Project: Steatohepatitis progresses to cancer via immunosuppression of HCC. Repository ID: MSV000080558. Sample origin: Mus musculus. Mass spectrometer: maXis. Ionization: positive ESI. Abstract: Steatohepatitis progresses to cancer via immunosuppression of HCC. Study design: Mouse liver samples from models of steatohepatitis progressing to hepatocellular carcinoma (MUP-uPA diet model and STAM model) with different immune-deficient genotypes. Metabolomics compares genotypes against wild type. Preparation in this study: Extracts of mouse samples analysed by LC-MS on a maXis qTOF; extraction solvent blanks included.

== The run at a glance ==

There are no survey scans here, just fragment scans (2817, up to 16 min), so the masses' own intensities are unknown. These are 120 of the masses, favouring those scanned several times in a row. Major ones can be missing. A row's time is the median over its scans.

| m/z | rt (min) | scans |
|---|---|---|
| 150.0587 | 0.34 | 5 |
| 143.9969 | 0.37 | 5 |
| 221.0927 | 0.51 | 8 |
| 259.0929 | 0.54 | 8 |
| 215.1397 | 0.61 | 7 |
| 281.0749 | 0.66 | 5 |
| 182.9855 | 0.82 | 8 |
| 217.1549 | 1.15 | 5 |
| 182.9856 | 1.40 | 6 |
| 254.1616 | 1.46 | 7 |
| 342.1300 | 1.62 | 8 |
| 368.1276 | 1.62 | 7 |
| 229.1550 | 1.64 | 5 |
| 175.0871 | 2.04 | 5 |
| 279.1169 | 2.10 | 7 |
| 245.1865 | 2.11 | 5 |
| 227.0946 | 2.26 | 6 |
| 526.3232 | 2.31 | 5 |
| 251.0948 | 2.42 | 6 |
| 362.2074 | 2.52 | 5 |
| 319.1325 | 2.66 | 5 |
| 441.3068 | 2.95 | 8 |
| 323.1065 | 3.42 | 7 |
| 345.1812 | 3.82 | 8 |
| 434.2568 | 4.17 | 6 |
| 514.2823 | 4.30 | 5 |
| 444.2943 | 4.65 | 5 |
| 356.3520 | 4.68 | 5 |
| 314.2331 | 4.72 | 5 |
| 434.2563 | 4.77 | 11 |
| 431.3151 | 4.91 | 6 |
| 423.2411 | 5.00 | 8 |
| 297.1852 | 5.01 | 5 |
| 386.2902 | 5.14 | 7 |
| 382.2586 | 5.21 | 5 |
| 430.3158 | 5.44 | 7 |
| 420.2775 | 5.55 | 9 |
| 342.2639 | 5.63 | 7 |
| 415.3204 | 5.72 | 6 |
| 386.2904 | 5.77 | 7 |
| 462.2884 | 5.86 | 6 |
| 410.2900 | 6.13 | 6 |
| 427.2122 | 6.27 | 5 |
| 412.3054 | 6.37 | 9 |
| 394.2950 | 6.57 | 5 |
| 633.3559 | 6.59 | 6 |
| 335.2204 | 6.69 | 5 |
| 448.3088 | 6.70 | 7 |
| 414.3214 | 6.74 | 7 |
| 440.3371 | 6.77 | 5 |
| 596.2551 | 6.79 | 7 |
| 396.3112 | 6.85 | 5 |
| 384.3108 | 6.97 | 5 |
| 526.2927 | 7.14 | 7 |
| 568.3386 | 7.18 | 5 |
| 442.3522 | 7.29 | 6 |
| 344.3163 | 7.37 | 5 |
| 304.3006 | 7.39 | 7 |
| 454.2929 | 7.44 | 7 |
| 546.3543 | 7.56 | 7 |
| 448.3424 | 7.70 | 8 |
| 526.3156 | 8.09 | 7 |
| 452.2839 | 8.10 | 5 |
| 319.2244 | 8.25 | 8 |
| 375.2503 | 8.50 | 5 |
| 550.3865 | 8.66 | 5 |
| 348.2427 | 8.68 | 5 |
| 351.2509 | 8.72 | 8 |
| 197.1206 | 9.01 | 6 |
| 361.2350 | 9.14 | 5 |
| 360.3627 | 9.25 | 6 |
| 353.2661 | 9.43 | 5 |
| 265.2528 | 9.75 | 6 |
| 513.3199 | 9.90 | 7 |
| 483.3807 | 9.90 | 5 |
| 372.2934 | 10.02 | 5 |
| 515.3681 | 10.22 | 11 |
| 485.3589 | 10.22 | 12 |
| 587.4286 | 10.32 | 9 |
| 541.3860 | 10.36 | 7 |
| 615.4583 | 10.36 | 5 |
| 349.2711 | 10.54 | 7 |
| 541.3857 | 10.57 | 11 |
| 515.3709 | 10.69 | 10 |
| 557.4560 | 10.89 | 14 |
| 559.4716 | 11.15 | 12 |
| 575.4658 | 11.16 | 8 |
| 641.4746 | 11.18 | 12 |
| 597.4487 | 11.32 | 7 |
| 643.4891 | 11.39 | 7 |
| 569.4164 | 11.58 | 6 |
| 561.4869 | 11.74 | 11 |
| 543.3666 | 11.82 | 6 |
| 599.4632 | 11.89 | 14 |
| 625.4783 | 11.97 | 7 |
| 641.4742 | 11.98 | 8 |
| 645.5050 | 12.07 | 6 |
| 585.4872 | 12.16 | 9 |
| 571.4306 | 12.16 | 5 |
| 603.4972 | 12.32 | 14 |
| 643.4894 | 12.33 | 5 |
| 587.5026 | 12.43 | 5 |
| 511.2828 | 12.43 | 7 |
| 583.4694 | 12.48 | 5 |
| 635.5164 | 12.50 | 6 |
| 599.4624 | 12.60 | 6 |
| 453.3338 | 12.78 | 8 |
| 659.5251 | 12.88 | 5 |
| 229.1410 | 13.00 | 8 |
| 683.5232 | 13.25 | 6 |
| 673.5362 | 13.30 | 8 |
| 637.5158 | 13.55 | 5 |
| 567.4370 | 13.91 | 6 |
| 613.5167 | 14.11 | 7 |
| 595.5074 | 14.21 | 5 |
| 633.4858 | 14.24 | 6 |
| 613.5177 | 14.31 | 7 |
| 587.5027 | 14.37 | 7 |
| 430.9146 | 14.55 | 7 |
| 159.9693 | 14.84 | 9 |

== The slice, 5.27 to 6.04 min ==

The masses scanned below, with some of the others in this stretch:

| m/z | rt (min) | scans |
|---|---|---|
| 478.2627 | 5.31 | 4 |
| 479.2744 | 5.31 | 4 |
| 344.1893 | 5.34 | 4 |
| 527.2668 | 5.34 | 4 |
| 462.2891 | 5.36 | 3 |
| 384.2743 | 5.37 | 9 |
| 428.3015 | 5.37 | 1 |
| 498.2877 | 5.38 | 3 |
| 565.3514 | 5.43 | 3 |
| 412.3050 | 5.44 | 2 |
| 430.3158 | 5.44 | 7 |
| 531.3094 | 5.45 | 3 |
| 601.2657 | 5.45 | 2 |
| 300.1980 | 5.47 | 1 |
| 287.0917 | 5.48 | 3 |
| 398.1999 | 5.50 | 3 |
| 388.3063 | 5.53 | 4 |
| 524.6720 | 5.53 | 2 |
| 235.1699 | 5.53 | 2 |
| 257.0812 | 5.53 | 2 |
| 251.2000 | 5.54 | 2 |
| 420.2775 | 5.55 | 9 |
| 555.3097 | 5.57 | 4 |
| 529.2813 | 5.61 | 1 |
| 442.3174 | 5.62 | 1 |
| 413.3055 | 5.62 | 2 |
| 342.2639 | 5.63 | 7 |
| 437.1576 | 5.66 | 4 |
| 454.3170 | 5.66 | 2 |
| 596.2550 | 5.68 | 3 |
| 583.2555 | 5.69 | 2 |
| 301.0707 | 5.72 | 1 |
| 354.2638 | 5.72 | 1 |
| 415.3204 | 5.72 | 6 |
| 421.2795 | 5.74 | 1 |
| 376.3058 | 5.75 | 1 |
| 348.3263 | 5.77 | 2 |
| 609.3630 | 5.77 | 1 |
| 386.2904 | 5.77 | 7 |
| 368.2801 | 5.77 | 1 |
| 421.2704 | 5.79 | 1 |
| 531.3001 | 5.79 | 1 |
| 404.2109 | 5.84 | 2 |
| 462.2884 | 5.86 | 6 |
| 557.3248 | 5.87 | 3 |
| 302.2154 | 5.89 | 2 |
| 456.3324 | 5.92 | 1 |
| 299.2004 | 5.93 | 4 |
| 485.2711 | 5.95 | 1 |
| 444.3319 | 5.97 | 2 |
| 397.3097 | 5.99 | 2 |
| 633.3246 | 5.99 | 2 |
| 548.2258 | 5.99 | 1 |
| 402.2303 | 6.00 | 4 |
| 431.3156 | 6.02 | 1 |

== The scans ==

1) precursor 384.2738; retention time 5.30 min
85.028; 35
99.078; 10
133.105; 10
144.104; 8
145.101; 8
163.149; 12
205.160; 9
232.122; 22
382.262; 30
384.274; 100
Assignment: Best ion formula, uncertain: C21H38NO5+.

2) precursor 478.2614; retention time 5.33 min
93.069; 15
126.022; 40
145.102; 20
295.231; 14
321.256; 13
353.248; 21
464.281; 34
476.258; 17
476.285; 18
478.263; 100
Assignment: Best ion formula, uncertain: C26H40NO5S+. Likely class: Steroids and steroid derivatives.
Fragment ions: 93.069 = C7H9+; 126.022 = C2H8NO3S+; 145.102 = C11H13+; 321.256 = C24H33+; 353.248 = C24H33O2+; 478.263 = precursor

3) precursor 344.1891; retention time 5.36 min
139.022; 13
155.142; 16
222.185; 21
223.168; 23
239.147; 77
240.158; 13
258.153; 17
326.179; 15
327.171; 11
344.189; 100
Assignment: Best ion formula, uncertain: C17H30NO4S+.
Fragment ions: 155.142 = C10H19O+; 222.185 = C14H24NO+; 239.147 = C14H23OS+; 240.158 = C13H22NO3+; 258.153 = C13H24NO2S+ (C4H6O2 lost); 326.179 = C17H28NO3S+ (H2O lost); 344.189 = precursor

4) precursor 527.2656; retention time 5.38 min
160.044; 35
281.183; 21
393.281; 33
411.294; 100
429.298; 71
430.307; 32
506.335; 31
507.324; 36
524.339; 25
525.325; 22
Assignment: Best ion formula, uncertain: C27H43O8S+. This scan alone may not settle the call.

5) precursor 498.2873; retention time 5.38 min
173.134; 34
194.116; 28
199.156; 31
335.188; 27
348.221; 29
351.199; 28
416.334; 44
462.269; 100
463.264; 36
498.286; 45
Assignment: Best ion formula, uncertain: C26H44NO6S+. This scan alone may not settle the call.

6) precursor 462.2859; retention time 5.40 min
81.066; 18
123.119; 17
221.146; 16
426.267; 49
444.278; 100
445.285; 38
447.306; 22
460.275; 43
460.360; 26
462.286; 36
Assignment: Best ion formula, uncertain: C26H40NO6+.

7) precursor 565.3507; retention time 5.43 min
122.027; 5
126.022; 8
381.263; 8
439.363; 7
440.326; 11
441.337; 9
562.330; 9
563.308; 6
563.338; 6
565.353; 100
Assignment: C27H53N2O8S+; most likely C27H52N2O8S as [M+H]+. No structure assigned. This scan alone may not settle the call.
Fragment ions: 122.027 = C3H8NO2S+; 126.022 = C2H8NO3S+; 381.263 = C22H37O5+; 440.326 = C24H44N2O5+•; 441.337 = C26H49O3S+; 565.353 = precursor
Chance of each structure for C27H52N2O8S [M+H]+: 18% C[N+](C)(C)CC(CC(=O)[O-])OC(=O)CCCCCCCCCCCCCCCCC(=O)NCCS(=O)(=O)O (in silico); 82% not listed

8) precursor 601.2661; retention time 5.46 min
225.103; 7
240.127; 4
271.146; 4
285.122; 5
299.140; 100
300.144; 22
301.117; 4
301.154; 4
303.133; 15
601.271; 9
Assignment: The ion is C33H37N4O7+. Likely class: Tetrapyrroles and derivatives.
Fragment ions: 225.103 = C14H13N2O+; 299.140 = C17H19N2O3+; 303.133 = C16H19N2O4+; 601.271 = precursor

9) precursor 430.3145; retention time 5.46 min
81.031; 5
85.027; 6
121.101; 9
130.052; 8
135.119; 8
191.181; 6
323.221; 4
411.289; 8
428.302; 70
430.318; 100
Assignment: Best ion formula, uncertain: C23H44NO6+. This scan alone may not settle the call.

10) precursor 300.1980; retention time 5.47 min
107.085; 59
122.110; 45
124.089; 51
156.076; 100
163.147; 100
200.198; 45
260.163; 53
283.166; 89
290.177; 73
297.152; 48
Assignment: Best ion formula, uncertain: C16H30NO2S+. This scan alone may not settle the call.

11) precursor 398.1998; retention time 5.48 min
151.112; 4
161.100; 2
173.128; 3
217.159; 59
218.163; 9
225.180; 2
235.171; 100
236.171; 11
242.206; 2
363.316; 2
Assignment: Best ion formula, uncertain: C20H32NO5S+.
Fragment ions: 151.112 = C10H15O+; 217.159 = C15H21O+; 235.171 = C15H23O2+

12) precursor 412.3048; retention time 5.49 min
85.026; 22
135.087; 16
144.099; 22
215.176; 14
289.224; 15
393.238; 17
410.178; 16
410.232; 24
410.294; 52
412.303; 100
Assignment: Best ion formula, uncertain: C23H42NO5+. This scan alone may not settle the call.

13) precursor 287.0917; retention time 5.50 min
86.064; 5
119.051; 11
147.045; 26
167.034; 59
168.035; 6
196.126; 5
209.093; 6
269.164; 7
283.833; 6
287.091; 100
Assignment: [M+H]+ of C16H14O5; a weak lead is Sakuranetin, COc1cc(O)c2c(c1)OC(c1ccc(O)cc1)CC2=O or something close to it. Likely class: Flavonoids.
Fragment ions: 147.045 = C9H7O2+; 167.034 = C8H7O4+; 287.091 = precursor
Chance of each structure for C16H14O5 [M+H]+: 34% Sakuranetin, COc1cc(O)c2c(c1)OC(c1ccc(O)cc1)CC2=O; 6% Poriol, Cc1c(O)cc2c(c1O)C(=O)CC(c1ccc(O)cc1)O2; 6% COc1cc(O)c2c(c1)C(=O)CC(c1ccc(O)cc1)O2; 3% COc1cc(O)cc2c1C(=O)CC(c1ccc(O)cc1)O2; 51% not listed

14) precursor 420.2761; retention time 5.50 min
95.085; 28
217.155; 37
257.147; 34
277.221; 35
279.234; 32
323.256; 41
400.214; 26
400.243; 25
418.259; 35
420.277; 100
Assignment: Best ion formula, uncertain: C24H38NO5+. This scan alone may not settle the call.

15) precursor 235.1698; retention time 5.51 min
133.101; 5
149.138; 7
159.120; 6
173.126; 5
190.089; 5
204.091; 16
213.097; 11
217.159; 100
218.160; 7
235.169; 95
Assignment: C15H23O2+; most likely C15H22O2 as [M+H]+. No structure assigned.
Fragment ions: 133.101 = C10H13+; 217.159 = C15H21O+ (H2O lost); 235.169 = precursor
Chance of each structure for C15H22O2 [M+H]+: 12% C=CC12CCC(C1)C(C)(C)C(=O)C21CCCO1; 88% not listed

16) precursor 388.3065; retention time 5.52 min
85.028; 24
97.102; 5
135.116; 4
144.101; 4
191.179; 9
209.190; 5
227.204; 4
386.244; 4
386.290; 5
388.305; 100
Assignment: Lipid: CAR 14:0;O (C21H41NO5, [M+H]+).
Fragment ions: 85.028 = C4H5O2+; 97.102 = C7H13+; 135.116 = C10H15+; 144.101 = C7H14NO2+; 191.179 = C14H23+; 209.190 = C14H25O+; 388.305 = precursor

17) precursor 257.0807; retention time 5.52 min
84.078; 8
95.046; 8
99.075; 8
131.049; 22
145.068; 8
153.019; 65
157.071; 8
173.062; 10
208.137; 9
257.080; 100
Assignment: [M+H]+ of C15H12O4; a weak lead is Pinocembrin, O=C1CC(c2ccccc2)Oc2cc(O)cc(O)c21 or something close to it.
Fragment ions: 131.049 = C9H7O+; 153.019 = C7H5O4+; 257.080 = precursor
Chance of each structure for C15H12O4 [M+H]+: 34% Pinocembrin, O=C1CC(c2ccccc2)Oc2cc(O)cc(O)c21; 5% Pinocembrin chalcone, O=C(C=Cc1ccccc1)c1c(O)cc(O)cc1O; 61% not listed

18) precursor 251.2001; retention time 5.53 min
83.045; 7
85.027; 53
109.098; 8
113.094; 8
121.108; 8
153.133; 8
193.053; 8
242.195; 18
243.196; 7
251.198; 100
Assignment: By mass alone: 85.027 C4H5O2+. Formula: undetermined. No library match.

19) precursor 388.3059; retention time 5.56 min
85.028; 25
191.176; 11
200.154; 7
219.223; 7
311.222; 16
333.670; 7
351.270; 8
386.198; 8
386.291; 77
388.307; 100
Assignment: Best ion formula, uncertain: C21H42NO5+.

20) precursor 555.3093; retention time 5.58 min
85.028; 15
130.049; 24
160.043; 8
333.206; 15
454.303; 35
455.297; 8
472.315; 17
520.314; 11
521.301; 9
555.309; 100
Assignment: By mass alone: 130.049 C5H8NO3+, 85.028 C4H5O2+. Formula: undetermined. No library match.

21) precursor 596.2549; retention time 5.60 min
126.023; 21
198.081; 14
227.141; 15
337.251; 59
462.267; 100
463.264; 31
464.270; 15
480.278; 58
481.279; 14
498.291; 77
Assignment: [M+H]+ of C26H45NO10S2; a weak lead is 3-Sulfocholyltaurine, CC(CCC(=O)NCCS(=O)(=O)O)C1CCC2C3C(O)CC4CC(OS(=O)(=O)O)CCC4(C)C3CC(O)C12C or something close to it. Likely class: Steroids and steroid derivatives.
Fragment ions: 337.251 = C24H33O+; 462.267 = C22H40NO9+; 480.278 = C22H42NO10+; 498.291 = C26H44NO6S+ (H2O4S lost)
Chance of each structure for C26H45NO10S2 [M+H]+: 32% 3-Sulfocholyltaurine, CC(CCC(=O)NCCS(=O)(=O)O)C1CCC2C3C(O)CC4CC(OS(=O)(=O)O)CCC4(C)C3CC(O)C12C; 7% CC(CCC(=O)NCCS(=O)(=O)O)C1CCC2C3C(OS(=O)(=O)O)CC4CC(O)CCC4(C)C3CC(O)C12C; 3% CC(CCC(=O)NCCS(=O)(=O)O)C1CCC2C3C(OS(=O)(=O)O)C(O)C4CC(O)CCC4(C)C3CCC12C; 58% not listed

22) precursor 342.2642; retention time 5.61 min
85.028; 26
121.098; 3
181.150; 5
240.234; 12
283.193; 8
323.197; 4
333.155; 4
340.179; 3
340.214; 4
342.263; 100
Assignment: Lipid: CAR 12:1 (C19H35NO4, [M+H]+).
Fragment ions: 85.028 = C4H5O2+; 342.263 = precursor

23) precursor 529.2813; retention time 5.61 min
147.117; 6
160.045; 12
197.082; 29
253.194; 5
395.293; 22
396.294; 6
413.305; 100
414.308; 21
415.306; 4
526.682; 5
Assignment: Best ion formula, uncertain: C27H45O8S+. This scan alone may not settle the call.

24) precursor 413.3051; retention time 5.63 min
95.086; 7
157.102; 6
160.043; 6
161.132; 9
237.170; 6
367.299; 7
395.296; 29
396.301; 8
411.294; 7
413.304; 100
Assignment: C27H41O3+; most likely C27H40O3 as [M+H]+. No structure assigned.

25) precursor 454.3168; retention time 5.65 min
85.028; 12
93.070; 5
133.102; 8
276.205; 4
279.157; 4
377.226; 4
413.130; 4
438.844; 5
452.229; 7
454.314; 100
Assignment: By mass alone: 93.070 C7H9+, 85.028 C4H5O2+. Formula: undetermined. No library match.

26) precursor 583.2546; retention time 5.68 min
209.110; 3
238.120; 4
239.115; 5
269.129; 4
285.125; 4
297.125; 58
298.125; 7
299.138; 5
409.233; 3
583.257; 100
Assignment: C33H35N4O6+; most likely C33H34N4O6 as [M+H]+. No structure assigned.
Fragment ions: 239.115 = C10H15N4O3+; 269.129 = C16H17N2O2+; 297.125 = C17H17N2O3+; 299.138 = C17H19N2O3+; 583.257 = precursor
Chance of each structure for C33H34N4O6 [M+H]+: 18% C=CC1=C(C)C(=O)NC1=Cc1[nH]c(Cc2[nH]c3c(c2CCC(=O)O)C(C)C2=C(C=C)C(=O)NC2=C3)c(CCC(=O)O)c1C; 4% COc1cn2c(c(Cc3c4n(cc(OC)c3=O)-c3c(ccnc3CC(C)C)C4O)c1=O)C(=O)c1ccnc(CC(C)C)c1-2 (in silico); 78% not listed

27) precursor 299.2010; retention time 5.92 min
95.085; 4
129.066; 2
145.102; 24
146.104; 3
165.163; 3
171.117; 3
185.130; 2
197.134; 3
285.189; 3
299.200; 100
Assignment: Best ion formula, uncertain: C20H27O2+.
Fragment ions: 95.085 = C7H11+; 145.102 = C11H13+; 165.163 = C12H21+; 171.117 = C13H15+; 299.200 = precursor

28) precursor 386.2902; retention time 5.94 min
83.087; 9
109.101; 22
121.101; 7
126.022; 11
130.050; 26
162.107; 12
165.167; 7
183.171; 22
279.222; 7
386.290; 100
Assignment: Best ion formula, uncertain: C21H40NO5+.

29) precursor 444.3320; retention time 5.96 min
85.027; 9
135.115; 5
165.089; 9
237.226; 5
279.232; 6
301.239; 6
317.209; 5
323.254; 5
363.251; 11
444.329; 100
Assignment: Formula: undetermined. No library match.

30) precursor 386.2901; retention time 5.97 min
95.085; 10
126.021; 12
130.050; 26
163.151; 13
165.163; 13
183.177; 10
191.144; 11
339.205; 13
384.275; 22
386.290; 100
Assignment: Best ion formula, uncertain: C21H40NO5+.

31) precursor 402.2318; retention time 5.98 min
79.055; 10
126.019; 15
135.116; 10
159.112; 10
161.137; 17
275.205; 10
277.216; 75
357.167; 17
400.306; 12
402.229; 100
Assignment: A weak lead: FA 18:3;O amide of taurine, C20H35NO5S, [M+H]+. This scan alone may not settle the call.
Fragment ions: 79.055 = C6H7+; 126.019 = C5H4NO3+; 135.116 = C10H15+; 275.205 = C15H31O2S+; 277.216 = C18H29O2+; 402.229 = precursor

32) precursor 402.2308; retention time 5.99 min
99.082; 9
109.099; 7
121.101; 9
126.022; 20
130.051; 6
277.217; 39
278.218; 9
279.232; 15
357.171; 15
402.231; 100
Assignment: C20H36NO5S+; most likely C20H35NO5S as [M+H]+. No structure assigned. Likely class: Fatty Acyls.
Fragment ions: 121.101 = C9H13+; 126.022 = C2H8NO3S+; 277.217 = C18H29O2+; 279.232 = C18H31O2+; 357.171 = C18H29O5S+ (C2H7N lost); 402.231 = precursor

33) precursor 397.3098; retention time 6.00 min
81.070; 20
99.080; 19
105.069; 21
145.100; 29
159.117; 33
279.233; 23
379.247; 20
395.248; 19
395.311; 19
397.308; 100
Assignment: Best ion formula, uncertain: C27H41O2+.

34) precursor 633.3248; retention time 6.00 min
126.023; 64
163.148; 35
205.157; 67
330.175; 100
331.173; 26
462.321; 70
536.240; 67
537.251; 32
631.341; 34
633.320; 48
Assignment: By mass alone: 163.148 C12H19+. Formula: undetermined. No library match.

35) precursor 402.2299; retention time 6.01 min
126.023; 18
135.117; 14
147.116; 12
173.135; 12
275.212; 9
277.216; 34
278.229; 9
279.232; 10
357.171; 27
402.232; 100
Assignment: The ion is C20H36NO5S+. This scan alone may not settle the call.

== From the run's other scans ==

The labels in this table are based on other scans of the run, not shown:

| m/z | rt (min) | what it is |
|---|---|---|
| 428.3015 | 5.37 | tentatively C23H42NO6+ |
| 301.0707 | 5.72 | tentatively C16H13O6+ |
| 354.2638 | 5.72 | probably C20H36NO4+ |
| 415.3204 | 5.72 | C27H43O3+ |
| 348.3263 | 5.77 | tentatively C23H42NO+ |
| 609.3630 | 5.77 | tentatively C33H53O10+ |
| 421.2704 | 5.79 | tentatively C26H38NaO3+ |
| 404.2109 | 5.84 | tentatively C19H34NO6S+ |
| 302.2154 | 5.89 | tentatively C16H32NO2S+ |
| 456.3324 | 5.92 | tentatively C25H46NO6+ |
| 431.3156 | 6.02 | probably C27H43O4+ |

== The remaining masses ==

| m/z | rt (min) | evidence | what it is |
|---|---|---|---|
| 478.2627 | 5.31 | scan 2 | tentatively C26H40NO5S+ |
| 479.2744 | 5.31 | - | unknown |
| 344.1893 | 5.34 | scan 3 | tentatively C17H30NO4S+ |
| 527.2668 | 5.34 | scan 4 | tentatively C27H43O8S+ |
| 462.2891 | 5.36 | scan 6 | tentatively C26H40NO6+ |
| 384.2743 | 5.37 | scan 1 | tentatively C21H38NO5+ |
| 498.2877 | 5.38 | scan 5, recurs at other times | tentatively C26H44NO6S+ (perhaps background, or a peak's tail) |
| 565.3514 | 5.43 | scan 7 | probably C27H52N2O8S [M+H]+ |
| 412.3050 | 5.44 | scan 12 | tentatively C23H42NO5+ |
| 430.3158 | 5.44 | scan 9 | tentatively C23H44NO6+ |
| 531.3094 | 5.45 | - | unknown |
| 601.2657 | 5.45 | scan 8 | C33H37N4O7+ |
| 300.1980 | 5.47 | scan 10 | tentatively C16H30NO2S+ |
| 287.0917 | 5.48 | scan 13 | tentatively Sakuranetin or an isomer, C16H14O5 [M+H]+ |
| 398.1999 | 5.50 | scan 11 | tentatively C20H32NO5S+ |
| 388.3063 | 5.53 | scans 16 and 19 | CAR 14:0;O, C21H41NO5 [M+H]+ |
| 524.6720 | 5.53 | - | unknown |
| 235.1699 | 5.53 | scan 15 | probably C15H22O2 [M+H]+ |
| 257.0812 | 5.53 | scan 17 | tentatively Pinocembrin or an isomer, C15H12O4 [M+H]+ |
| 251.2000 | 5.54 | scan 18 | unknown |
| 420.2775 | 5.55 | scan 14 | tentatively C24H38NO5+ |
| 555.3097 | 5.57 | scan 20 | unknown |
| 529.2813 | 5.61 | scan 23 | tentatively C27H45O8S+ |
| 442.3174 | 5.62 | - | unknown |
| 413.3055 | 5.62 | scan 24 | probably C27H40O3 [M+H]+ |
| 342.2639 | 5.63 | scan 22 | CAR 12:1, C19H35NO4 [M+H]+ |
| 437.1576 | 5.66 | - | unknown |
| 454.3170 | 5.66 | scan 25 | unknown |
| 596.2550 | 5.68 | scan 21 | tentatively 3-Sulfocholyltaurine or an isomer, C26H45NO10S2 [M+H]+ |
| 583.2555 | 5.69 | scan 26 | probably C33H34N4O6 [M+H]+ |
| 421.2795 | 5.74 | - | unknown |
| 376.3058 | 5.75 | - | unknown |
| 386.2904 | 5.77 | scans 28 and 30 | tentatively C21H40NO5+ |
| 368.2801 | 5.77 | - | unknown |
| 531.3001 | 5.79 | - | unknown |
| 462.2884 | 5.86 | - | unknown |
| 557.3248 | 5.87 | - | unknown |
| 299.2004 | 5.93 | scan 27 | tentatively C20H27O2+ |
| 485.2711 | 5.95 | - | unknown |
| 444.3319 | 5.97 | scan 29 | unknown |
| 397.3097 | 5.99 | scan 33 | tentatively C27H41O2+ |
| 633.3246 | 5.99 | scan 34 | unknown |
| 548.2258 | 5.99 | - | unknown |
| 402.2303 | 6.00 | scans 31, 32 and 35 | tentatively FA 18:3;O amide of taurine, C20H35NO5S [M+H]+ |